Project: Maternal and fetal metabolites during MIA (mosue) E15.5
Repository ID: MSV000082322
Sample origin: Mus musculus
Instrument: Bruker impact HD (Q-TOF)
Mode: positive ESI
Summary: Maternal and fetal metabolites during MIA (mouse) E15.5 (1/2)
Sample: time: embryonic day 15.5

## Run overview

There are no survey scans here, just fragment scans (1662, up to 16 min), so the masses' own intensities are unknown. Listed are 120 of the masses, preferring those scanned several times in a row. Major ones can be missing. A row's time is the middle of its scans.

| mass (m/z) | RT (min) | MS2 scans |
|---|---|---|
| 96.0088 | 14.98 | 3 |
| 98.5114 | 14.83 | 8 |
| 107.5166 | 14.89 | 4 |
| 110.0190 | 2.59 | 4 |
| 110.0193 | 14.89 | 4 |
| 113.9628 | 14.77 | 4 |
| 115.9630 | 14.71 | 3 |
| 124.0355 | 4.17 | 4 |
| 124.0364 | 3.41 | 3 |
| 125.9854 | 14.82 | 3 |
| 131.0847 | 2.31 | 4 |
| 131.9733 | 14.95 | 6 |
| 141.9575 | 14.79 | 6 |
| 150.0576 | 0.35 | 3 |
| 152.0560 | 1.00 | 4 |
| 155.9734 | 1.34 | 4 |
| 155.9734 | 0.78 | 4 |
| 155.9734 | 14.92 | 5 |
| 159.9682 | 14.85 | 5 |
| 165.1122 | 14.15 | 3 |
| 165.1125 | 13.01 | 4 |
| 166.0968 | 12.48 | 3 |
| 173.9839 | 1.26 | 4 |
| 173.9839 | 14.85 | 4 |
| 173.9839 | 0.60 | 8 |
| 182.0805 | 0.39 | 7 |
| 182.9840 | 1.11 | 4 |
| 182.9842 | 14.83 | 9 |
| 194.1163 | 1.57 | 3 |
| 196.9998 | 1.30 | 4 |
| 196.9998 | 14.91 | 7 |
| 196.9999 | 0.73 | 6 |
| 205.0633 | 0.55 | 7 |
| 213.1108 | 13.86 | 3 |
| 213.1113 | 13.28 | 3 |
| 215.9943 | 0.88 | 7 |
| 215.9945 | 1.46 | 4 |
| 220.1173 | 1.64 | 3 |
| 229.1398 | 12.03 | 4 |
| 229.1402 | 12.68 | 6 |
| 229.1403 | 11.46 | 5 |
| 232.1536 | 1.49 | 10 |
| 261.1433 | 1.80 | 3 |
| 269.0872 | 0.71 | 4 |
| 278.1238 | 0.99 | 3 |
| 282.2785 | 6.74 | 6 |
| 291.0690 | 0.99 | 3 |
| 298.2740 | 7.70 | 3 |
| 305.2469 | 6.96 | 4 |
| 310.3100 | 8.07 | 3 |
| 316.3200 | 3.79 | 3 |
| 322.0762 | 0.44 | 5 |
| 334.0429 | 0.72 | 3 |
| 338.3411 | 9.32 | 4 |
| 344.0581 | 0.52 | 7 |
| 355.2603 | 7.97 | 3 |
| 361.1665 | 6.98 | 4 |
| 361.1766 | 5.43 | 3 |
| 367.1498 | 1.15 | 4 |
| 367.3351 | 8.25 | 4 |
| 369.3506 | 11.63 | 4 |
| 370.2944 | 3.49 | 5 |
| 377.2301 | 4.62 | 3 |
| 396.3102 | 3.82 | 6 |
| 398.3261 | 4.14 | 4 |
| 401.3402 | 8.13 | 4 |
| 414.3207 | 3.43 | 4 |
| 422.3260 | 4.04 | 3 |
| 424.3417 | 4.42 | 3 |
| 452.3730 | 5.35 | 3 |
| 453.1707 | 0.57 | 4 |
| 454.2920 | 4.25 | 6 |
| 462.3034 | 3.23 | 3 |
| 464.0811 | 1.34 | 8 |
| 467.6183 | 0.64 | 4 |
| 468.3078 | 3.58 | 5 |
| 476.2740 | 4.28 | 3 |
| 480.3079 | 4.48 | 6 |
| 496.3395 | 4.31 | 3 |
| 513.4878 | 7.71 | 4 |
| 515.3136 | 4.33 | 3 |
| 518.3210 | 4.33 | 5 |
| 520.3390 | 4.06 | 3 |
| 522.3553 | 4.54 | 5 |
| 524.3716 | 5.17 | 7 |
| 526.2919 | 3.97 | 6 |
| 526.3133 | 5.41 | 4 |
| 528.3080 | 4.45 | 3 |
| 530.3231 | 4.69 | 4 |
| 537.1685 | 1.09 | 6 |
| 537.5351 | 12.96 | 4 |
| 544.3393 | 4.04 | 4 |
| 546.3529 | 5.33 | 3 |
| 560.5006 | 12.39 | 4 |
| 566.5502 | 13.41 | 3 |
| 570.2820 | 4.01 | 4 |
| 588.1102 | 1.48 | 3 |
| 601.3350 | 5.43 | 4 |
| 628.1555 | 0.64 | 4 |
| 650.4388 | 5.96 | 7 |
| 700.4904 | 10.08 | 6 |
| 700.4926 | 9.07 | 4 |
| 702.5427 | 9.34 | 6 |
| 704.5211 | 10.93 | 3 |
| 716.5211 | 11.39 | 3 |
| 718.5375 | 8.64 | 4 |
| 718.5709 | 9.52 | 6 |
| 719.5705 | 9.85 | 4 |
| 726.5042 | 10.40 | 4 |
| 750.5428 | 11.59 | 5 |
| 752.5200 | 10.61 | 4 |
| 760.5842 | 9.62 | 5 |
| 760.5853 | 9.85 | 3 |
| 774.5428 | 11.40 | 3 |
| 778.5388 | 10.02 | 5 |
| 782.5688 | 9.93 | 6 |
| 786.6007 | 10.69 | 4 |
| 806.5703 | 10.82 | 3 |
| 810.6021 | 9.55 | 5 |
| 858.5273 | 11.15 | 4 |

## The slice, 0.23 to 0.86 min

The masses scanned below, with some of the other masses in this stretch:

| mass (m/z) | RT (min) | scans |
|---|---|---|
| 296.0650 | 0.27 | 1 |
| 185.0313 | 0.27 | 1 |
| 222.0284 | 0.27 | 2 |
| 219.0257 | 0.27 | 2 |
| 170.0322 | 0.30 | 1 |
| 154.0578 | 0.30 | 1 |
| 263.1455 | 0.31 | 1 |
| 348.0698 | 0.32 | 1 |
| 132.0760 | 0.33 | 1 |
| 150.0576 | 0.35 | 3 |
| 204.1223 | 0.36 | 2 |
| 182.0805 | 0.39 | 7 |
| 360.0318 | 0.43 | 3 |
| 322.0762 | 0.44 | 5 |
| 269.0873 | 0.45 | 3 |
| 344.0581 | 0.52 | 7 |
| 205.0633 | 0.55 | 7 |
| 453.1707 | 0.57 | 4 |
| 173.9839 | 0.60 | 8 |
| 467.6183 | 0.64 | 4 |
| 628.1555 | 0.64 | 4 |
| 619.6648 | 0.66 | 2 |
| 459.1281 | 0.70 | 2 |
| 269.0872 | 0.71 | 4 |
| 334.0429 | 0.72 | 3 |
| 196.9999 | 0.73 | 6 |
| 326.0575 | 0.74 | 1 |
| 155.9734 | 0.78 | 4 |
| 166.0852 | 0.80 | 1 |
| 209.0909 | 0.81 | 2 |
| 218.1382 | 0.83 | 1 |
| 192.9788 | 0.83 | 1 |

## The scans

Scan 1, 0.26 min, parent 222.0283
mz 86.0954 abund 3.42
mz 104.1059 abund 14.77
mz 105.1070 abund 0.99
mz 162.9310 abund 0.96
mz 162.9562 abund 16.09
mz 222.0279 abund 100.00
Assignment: Best ion formula, uncertain: C5H14KNO4P+. The call may need more than this one scan.
Peaks: 86.0954 C5H12N+ | 104.1059 C5H14NO+ | 222.0279 precursor
Possible structures for C5H14NO4P [M+K]+ (probability): Phosphocholine, C[N+](C)(C)CCOP(=O)([O-])O: 51% | other: 49%

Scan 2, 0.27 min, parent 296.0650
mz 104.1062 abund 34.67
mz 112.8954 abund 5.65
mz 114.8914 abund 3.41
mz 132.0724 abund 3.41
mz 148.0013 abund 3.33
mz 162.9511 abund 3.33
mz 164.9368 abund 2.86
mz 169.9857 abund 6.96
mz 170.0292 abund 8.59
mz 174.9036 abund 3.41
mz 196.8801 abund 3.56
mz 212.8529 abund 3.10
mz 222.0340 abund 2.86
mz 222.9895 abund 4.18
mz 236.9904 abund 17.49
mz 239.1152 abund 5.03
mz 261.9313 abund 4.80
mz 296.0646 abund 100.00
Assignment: Tentatively Glycero-3-phosphocholine, C[N+](C)(C)CCOP(=O)([O-])OCC(O)CO (C8H20NO6P, [M+K]+).
Peaks: 104.1062 C5H14NO+ | 236.9904 C5H11KO6P+ | 296.0646 precursor

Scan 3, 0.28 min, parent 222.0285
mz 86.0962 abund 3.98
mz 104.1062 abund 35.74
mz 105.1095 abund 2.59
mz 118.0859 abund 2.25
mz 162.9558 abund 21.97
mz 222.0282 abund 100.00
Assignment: Likely Phosphocholine, C[N+](C)(C)CCOP(=O)([O-])O (C5H14NO4P, [M+K]+).
Peaks: 86.0962 C5H12N+ | 104.1062 C5H14NO+ choline | 162.9558 C2H5KO4P+ | 222.0282 precursor
Possible structures for C5H14NO4P [M+K]+ (probability): Phosphocholine, C[N+](C)(C)CCOP(=O)([O-])O: 78% | other: 22%

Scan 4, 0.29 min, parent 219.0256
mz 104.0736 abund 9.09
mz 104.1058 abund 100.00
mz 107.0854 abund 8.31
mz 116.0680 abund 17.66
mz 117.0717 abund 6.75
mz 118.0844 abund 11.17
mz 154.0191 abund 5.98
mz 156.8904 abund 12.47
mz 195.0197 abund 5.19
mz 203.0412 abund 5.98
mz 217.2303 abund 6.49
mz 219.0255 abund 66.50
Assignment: Unassigned.

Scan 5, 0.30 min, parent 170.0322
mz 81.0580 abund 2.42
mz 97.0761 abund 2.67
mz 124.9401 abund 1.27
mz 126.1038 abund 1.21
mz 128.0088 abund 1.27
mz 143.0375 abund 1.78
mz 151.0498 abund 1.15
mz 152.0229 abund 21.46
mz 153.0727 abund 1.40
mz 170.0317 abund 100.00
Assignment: Best ion formula, uncertain: C4H9KN3O2+. Another ion of the same compound would help confirm this.

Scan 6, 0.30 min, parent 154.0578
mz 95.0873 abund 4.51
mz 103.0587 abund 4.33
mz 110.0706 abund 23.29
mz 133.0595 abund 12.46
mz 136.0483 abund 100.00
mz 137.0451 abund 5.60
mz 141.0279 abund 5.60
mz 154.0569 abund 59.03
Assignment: Likely Creatine, CN(CC(=O)O)C(=N)N (C4H9N3O2, [M+Na]+). Another ion of the same compound would help confirm this.
Peaks: 136.0483 C4H7N3NaO+ | 154.0569 precursor

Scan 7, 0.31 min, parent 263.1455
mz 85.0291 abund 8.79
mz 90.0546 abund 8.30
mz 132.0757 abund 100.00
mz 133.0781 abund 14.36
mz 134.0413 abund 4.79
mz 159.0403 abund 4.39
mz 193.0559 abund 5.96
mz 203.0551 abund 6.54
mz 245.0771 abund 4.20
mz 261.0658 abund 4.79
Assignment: Likely Creatine, CN(CC(=O)O)C(=N)N (C4H9N3O2, [2M+H]+). Another ion of the same compound would help confirm this.
Peaks: 90.0546 C3H8NO2+ | 132.0757 C4H10N3O2+

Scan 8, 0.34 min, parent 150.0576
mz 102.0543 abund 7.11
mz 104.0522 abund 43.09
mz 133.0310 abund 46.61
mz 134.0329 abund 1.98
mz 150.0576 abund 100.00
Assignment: C5H11NO2S, seen as [M+H]+; assigned to Methionine, CSCCC(N)C(=O)O.
Peaks: 102.0543 C4H8NO2+ | 104.0522 C4H10NS+ | 133.0310 C5H9O2S+ | 150.0576 precursor
Possible structures for C5H11NO2S [M+H]+ (probability): Methionine, CSCCC(N)C(=O)O: 91% | other: 9%

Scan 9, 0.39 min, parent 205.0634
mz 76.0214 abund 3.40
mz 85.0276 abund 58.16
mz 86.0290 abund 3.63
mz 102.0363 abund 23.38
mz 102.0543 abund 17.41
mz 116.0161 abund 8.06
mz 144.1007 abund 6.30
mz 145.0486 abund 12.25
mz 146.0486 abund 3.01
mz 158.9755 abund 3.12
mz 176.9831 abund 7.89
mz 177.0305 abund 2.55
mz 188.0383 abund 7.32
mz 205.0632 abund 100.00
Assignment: C7H13N2O3S+; most likely C7H12N2O3S as [M+H]+. No structure assigned. This scan alone may not settle the call.
Peaks: 76.0214 C2H6NS+ | 85.0276 C4H5O2+ | 102.0363 C4H8NS+ | 102.0543 C4H8NO2+ | 116.0161 C4H6NOS+ | 205.0632 precursor

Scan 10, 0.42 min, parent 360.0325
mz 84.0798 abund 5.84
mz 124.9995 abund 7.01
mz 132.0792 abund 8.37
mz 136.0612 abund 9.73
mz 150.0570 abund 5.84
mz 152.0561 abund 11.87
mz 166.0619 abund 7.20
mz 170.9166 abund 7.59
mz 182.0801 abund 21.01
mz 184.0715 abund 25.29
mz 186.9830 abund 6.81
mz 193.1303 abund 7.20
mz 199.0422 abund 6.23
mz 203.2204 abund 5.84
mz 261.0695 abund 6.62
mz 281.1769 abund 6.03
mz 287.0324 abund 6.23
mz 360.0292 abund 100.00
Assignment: Small ions: 84.0798 C5H10N+.

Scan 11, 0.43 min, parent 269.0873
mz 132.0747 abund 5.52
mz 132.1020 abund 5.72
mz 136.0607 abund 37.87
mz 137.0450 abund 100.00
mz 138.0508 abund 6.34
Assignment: Likely Inosine, O=c1nc[nH]c2c1ncn2C1OC(CO)C(O)C1O (C10H12N4O5, [M+H]+).
Peaks: 136.0607 C4H10NO4+ | 137.0450 C5H5N4O+ from *n1cnc2c(=O)nc[nH]c21
Possible structures for C10H12N4O5 [M+H]+ (probability): Inosine, O=c1nc[nH]c2c1ncn2C1OC(CO)C(O)C1O: 87% | other: 13%

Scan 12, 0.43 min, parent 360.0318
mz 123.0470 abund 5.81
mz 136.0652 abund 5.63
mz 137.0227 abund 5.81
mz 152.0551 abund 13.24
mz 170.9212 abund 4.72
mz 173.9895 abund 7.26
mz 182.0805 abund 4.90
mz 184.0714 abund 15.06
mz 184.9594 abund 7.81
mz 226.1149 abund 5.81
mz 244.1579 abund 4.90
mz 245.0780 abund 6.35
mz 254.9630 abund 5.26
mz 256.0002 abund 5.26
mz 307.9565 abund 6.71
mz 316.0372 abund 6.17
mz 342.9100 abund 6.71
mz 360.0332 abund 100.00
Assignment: Candidate ion formulas, none certain: C12H14N3O6S2+, score 0.19.

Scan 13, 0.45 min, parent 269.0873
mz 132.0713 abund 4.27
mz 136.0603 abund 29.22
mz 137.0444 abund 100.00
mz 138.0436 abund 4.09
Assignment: Likely Inosine, O=c1nc[nH]c2c1ncn2C1OC(CO)C(O)C1O (C10H12N4O5, [M+H]+). Likely class: Purine nucleosides.
Peaks: 136.0603 C4H10NO4+ | 137.0444 C5H5N4O+ from *n1cnc2c(=O)nc[nH]c21
Possible structures for C10H12N4O5 [M+H]+ (probability): Inosine, O=c1nc[nH]c2c1ncn2C1OC(CO)C(O)C1O: 88% | other: 12%

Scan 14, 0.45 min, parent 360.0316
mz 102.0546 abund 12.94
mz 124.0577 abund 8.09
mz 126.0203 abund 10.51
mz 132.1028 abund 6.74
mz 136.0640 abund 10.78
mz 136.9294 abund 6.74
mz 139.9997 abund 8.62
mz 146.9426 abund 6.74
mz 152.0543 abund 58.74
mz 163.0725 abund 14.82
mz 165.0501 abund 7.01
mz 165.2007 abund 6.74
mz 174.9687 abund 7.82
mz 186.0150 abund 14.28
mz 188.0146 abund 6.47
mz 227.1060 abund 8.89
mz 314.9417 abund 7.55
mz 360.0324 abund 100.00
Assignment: Ion formula C11H15KNO10+; adduct and structure open. Another ion of the same compound would help confirm this.

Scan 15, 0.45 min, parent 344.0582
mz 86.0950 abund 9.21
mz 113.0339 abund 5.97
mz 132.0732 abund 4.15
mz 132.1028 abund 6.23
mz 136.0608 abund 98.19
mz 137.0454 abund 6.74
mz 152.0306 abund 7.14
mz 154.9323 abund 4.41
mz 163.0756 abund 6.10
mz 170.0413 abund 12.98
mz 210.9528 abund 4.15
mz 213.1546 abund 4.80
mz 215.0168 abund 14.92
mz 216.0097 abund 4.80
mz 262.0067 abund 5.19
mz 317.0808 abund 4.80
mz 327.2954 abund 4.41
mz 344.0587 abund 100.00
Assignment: Best ion formula, uncertain: C11H15NNaO10+. This scan alone may not settle the call.

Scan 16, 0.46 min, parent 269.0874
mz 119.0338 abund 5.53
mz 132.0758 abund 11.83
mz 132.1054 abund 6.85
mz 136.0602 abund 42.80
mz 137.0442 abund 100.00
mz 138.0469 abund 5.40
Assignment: Likely Inosine, O=c1nc[nH]c2c1ncn2C1OC(CO)C(O)C1O (C10H12N4O5, [M+H]+). Likely class: Purine nucleosides.
Peaks: 132.0758 C4H10N3O2+ | 136.0602 C4H10NO4+
Possible structures for C10H12N4O5 [M+H]+ (probability): Inosine, O=c1nc[nH]c2c1ncn2C1OC(CO)C(O)C1O: 88% | other: 12%

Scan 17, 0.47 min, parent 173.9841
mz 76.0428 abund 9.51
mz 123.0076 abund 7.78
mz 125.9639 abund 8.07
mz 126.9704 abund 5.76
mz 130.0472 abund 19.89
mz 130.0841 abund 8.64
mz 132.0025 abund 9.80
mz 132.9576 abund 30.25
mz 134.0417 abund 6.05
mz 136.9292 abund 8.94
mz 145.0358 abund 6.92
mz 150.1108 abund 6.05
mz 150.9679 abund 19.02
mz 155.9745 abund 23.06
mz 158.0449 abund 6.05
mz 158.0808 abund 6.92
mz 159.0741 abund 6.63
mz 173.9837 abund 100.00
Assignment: Likely inorganic or metal-containing ion. This scan alone may not settle the call.

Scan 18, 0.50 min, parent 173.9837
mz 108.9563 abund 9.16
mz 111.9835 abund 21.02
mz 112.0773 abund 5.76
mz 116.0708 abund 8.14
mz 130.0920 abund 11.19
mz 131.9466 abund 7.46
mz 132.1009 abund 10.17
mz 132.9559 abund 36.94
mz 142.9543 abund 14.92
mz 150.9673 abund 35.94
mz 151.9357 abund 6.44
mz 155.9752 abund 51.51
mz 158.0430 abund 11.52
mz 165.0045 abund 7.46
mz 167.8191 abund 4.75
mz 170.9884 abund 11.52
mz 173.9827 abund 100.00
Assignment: Likely inorganic or metal-containing ion.

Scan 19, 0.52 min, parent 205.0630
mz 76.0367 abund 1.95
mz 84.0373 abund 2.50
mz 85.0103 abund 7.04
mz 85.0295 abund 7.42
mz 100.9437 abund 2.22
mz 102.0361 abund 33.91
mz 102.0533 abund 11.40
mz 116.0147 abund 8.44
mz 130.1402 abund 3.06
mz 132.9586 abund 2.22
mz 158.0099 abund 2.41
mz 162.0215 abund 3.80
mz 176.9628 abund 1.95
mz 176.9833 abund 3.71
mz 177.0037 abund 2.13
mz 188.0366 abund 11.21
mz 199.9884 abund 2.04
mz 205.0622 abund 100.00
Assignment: C7H13N2O3S+; most likely C7H12N2O3S as [M+H]+. No structure assigned. This scan alone may not settle the call.
Peaks: 85.0103 C4H5S+ | 102.0361 C4H8NS+ | 162.0215 C5H8NO3S+ | 188.0366 C7H10NO3S+ | 205.0622 precursor
Possible structures for C7H12N2O3S [M+H]+ (probability): 2-[(2-methyl-1,3-thiazolidine-4-carbonyl)amino]acetic acid, CC1NC(C(=O)NCC(=O)O)CS1: 29% | other: 71%

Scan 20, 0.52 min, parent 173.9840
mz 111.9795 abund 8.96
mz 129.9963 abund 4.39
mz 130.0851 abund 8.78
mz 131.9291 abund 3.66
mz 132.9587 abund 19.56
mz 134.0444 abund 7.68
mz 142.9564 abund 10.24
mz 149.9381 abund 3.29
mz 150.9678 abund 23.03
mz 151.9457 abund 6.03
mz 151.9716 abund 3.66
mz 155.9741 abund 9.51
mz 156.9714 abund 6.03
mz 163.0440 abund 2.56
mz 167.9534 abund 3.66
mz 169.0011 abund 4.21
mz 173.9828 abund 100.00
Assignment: Likely inorganic or metal-containing ion.

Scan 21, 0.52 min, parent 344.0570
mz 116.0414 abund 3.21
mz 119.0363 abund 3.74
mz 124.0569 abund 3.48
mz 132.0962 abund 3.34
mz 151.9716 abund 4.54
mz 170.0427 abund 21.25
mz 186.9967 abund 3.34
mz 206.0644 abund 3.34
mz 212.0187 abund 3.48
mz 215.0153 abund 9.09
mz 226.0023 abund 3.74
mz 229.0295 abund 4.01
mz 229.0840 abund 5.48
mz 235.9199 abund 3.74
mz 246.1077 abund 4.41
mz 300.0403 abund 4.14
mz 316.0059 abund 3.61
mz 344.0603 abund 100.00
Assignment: Losses from the precursor: C5H7NO3 to 215.0153.

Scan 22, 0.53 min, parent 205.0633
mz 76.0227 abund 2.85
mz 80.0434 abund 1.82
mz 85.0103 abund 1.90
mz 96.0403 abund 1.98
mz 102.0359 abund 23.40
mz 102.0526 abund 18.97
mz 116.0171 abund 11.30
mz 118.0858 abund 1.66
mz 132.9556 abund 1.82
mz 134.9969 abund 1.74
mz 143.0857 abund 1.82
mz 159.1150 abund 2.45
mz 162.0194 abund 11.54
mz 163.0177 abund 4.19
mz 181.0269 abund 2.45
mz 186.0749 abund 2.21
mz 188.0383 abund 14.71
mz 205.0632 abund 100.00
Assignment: Ion formula C7H13N2O3S+; adduct and structure open. This scan alone may not settle the call.

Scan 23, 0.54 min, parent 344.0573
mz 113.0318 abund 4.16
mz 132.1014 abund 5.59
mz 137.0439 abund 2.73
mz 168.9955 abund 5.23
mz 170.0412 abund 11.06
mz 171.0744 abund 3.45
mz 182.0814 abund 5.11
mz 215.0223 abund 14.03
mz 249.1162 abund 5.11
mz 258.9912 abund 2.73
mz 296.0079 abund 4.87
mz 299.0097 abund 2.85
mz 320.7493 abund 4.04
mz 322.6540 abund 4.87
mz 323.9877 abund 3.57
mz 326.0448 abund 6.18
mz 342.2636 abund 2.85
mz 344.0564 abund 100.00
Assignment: Best ion formula, uncertain: C11H15NNaO10+. This scan alone may not settle the call.

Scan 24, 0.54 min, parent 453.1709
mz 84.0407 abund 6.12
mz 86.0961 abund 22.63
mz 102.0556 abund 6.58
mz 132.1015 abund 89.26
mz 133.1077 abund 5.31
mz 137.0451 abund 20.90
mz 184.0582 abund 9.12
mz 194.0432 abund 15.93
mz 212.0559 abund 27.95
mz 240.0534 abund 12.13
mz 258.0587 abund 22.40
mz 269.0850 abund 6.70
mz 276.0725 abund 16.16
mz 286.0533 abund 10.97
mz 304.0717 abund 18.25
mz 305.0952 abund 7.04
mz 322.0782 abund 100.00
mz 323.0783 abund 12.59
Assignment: Small ions: 132.1015 C6H14NO2+, 86.0961 C5H12N+.

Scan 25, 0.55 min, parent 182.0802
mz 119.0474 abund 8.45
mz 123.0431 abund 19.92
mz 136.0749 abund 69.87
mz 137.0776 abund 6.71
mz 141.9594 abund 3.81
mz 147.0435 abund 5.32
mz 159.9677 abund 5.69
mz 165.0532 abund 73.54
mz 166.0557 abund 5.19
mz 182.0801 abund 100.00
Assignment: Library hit: Tyrosine; C9H11NO3; [M+H]+; C(N)(Cc1ccc(O)cc1)C(=O)O. Isomers are not excluded.
Peaks: 123.0431 C7H7O2+ | 136.0749 C8H10NO+ | 147.0435 C9H7O2+ | 165.0532 C9H9O3+ | 182.0801 precursor

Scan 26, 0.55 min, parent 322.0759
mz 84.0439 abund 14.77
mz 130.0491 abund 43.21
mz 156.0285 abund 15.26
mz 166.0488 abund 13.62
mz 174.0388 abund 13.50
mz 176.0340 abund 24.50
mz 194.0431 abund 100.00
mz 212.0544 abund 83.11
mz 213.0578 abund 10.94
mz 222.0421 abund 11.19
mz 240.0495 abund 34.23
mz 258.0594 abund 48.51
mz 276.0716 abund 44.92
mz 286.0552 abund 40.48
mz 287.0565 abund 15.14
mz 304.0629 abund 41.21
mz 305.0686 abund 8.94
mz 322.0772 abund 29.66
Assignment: Ion formula C11H16NO10+; adduct and structure open. Likely class: Carboxylic acids and derivatives.
Peaks: 84.0439 C4H6NO+ | 130.0491 C5H8NO3+ | 156.0285 C6H6NO4+ | 166.0488 C8H8NO3+ | 174.0388 C6H8NO5+ | 176.0340 C9H6NO3+ | 194.0431 C9H8NO4+ | 212.0544 C9H10NO5+ | 240.0495 C10H10NO6+ | 258.0594 C10H12NO7+ | 286.0552 C11H12NO8+ | 322.0772 precursor

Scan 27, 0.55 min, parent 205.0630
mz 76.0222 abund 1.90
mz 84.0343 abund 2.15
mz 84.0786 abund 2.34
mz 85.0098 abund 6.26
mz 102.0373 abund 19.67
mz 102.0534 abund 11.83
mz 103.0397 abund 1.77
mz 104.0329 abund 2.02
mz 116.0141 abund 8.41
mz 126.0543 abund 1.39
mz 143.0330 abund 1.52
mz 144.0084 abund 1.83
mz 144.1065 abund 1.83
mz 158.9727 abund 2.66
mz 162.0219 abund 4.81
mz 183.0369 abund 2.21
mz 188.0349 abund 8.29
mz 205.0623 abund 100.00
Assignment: Ion formula C7H13N2O3S+; adduct and structure open. This scan alone may not settle the call.

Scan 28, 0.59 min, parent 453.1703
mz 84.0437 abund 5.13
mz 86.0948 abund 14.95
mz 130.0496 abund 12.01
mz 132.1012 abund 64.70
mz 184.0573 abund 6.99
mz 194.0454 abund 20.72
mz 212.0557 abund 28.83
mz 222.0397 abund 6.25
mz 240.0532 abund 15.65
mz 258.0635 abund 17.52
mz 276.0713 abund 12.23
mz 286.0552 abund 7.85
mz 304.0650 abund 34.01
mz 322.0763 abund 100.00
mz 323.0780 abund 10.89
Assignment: Small ions: 130.0496 C5H8NO3+, 84.0437 C4H6NO+.

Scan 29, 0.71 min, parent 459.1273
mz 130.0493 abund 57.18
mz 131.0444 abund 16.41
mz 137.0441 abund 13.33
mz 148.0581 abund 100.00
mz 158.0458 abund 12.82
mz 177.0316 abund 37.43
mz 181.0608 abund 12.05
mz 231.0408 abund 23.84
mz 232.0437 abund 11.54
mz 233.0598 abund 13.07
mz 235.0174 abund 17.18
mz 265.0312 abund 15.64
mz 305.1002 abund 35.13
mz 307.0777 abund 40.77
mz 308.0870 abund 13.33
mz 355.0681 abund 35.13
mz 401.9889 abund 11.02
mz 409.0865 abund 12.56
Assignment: Likely metal adduct ion.

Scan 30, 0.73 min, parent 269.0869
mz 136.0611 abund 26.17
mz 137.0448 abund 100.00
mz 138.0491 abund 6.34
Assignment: C10H12N4O5, seen as [M+H]+; assigned to Inosine, O=c1nc[nH]c2c1ncn2C1OC(CO)C(O)C1O.
Peaks: 137.0448 C5H5N4O+ from *n1cnc2c(=O)nc[nH]c21
Possible structures for C10H12N4O5 [M+H]+ (probability): Inosine, O=c1nc[nH]c2c1ncn2C1OC(CO)C(O)C1O: 91% | other: 9%

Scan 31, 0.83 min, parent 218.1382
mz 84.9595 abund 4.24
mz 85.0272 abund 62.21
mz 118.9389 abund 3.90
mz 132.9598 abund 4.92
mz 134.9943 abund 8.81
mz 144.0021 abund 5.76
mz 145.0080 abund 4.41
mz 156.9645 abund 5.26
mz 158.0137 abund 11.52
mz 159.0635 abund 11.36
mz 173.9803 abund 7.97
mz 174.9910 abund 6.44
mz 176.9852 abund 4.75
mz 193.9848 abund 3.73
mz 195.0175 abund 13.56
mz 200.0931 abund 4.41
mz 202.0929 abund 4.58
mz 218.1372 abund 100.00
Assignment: Ion formula C10H20NO4+; adduct and structure open.
Peaks: 85.0272 C4H5O2+ | 159.0635 C7H11O4+ | 218.1372 precursor

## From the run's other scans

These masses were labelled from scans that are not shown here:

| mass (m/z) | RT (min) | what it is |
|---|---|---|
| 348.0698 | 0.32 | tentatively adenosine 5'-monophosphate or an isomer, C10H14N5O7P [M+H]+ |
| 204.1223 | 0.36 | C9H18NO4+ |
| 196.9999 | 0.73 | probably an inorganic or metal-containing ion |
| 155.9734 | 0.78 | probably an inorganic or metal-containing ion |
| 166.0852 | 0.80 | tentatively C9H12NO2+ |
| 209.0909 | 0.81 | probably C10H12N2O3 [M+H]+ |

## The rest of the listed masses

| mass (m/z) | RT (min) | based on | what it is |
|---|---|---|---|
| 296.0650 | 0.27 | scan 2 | tentatively Glycero-3-phosphocholine, C8H20NO6P [M+K]+ |
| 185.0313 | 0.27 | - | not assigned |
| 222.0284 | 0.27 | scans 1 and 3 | likely Phosphocholine, C5H14NO4P [M+K]+ |
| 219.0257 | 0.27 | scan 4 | not assigned |
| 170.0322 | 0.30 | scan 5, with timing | probably [M+K]+ of the molecule that gives 154.0578 (likely Creatine) |
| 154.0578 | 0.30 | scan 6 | likely Creatine, C4H9N3O2 [M+Na]+ |
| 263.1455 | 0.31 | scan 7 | likely Creatine, C4H9N3O2 [2M+H]+ |
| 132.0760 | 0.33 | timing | probably [M+H]+ of the molecule that gives 154.0578 (likely Creatine) |
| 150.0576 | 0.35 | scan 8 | Methionine, C5H11NO2S [M+H]+ |
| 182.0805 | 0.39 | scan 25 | putatively Tyrosine, C9H11NO3 [M+H]+ |
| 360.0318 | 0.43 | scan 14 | probably C11H15KNO10+ |
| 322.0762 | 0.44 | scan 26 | C11H16NO10+ |
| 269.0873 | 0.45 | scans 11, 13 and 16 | likely Inosine, C10H12N4O5 [M+H]+ |
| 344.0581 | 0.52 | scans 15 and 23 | tentatively C11H15NNaO10+ |
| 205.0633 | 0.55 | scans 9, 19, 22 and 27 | probably C7H12N2O3S [M+H]+ |
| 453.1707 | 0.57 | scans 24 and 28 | not assigned |
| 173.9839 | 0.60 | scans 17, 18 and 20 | probably an inorganic or metal-containing ion |
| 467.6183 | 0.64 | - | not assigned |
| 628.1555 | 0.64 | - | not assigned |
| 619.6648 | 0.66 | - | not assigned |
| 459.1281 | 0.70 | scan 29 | probably a metal adduct ion |
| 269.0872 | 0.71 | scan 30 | Inosine, C10H12N4O5 [M+H]+ |
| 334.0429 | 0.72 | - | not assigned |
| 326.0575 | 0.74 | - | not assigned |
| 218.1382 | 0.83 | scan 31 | C10H20NO4+ |
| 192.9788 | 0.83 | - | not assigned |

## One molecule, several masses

- At 0.30 min, 3 masses probably come from one molecule, likely Creatine (C4H9N3O2): 154.0578 [M+Na]+, 132.0760 [M+H]+ and 170.0322 [M+K]+.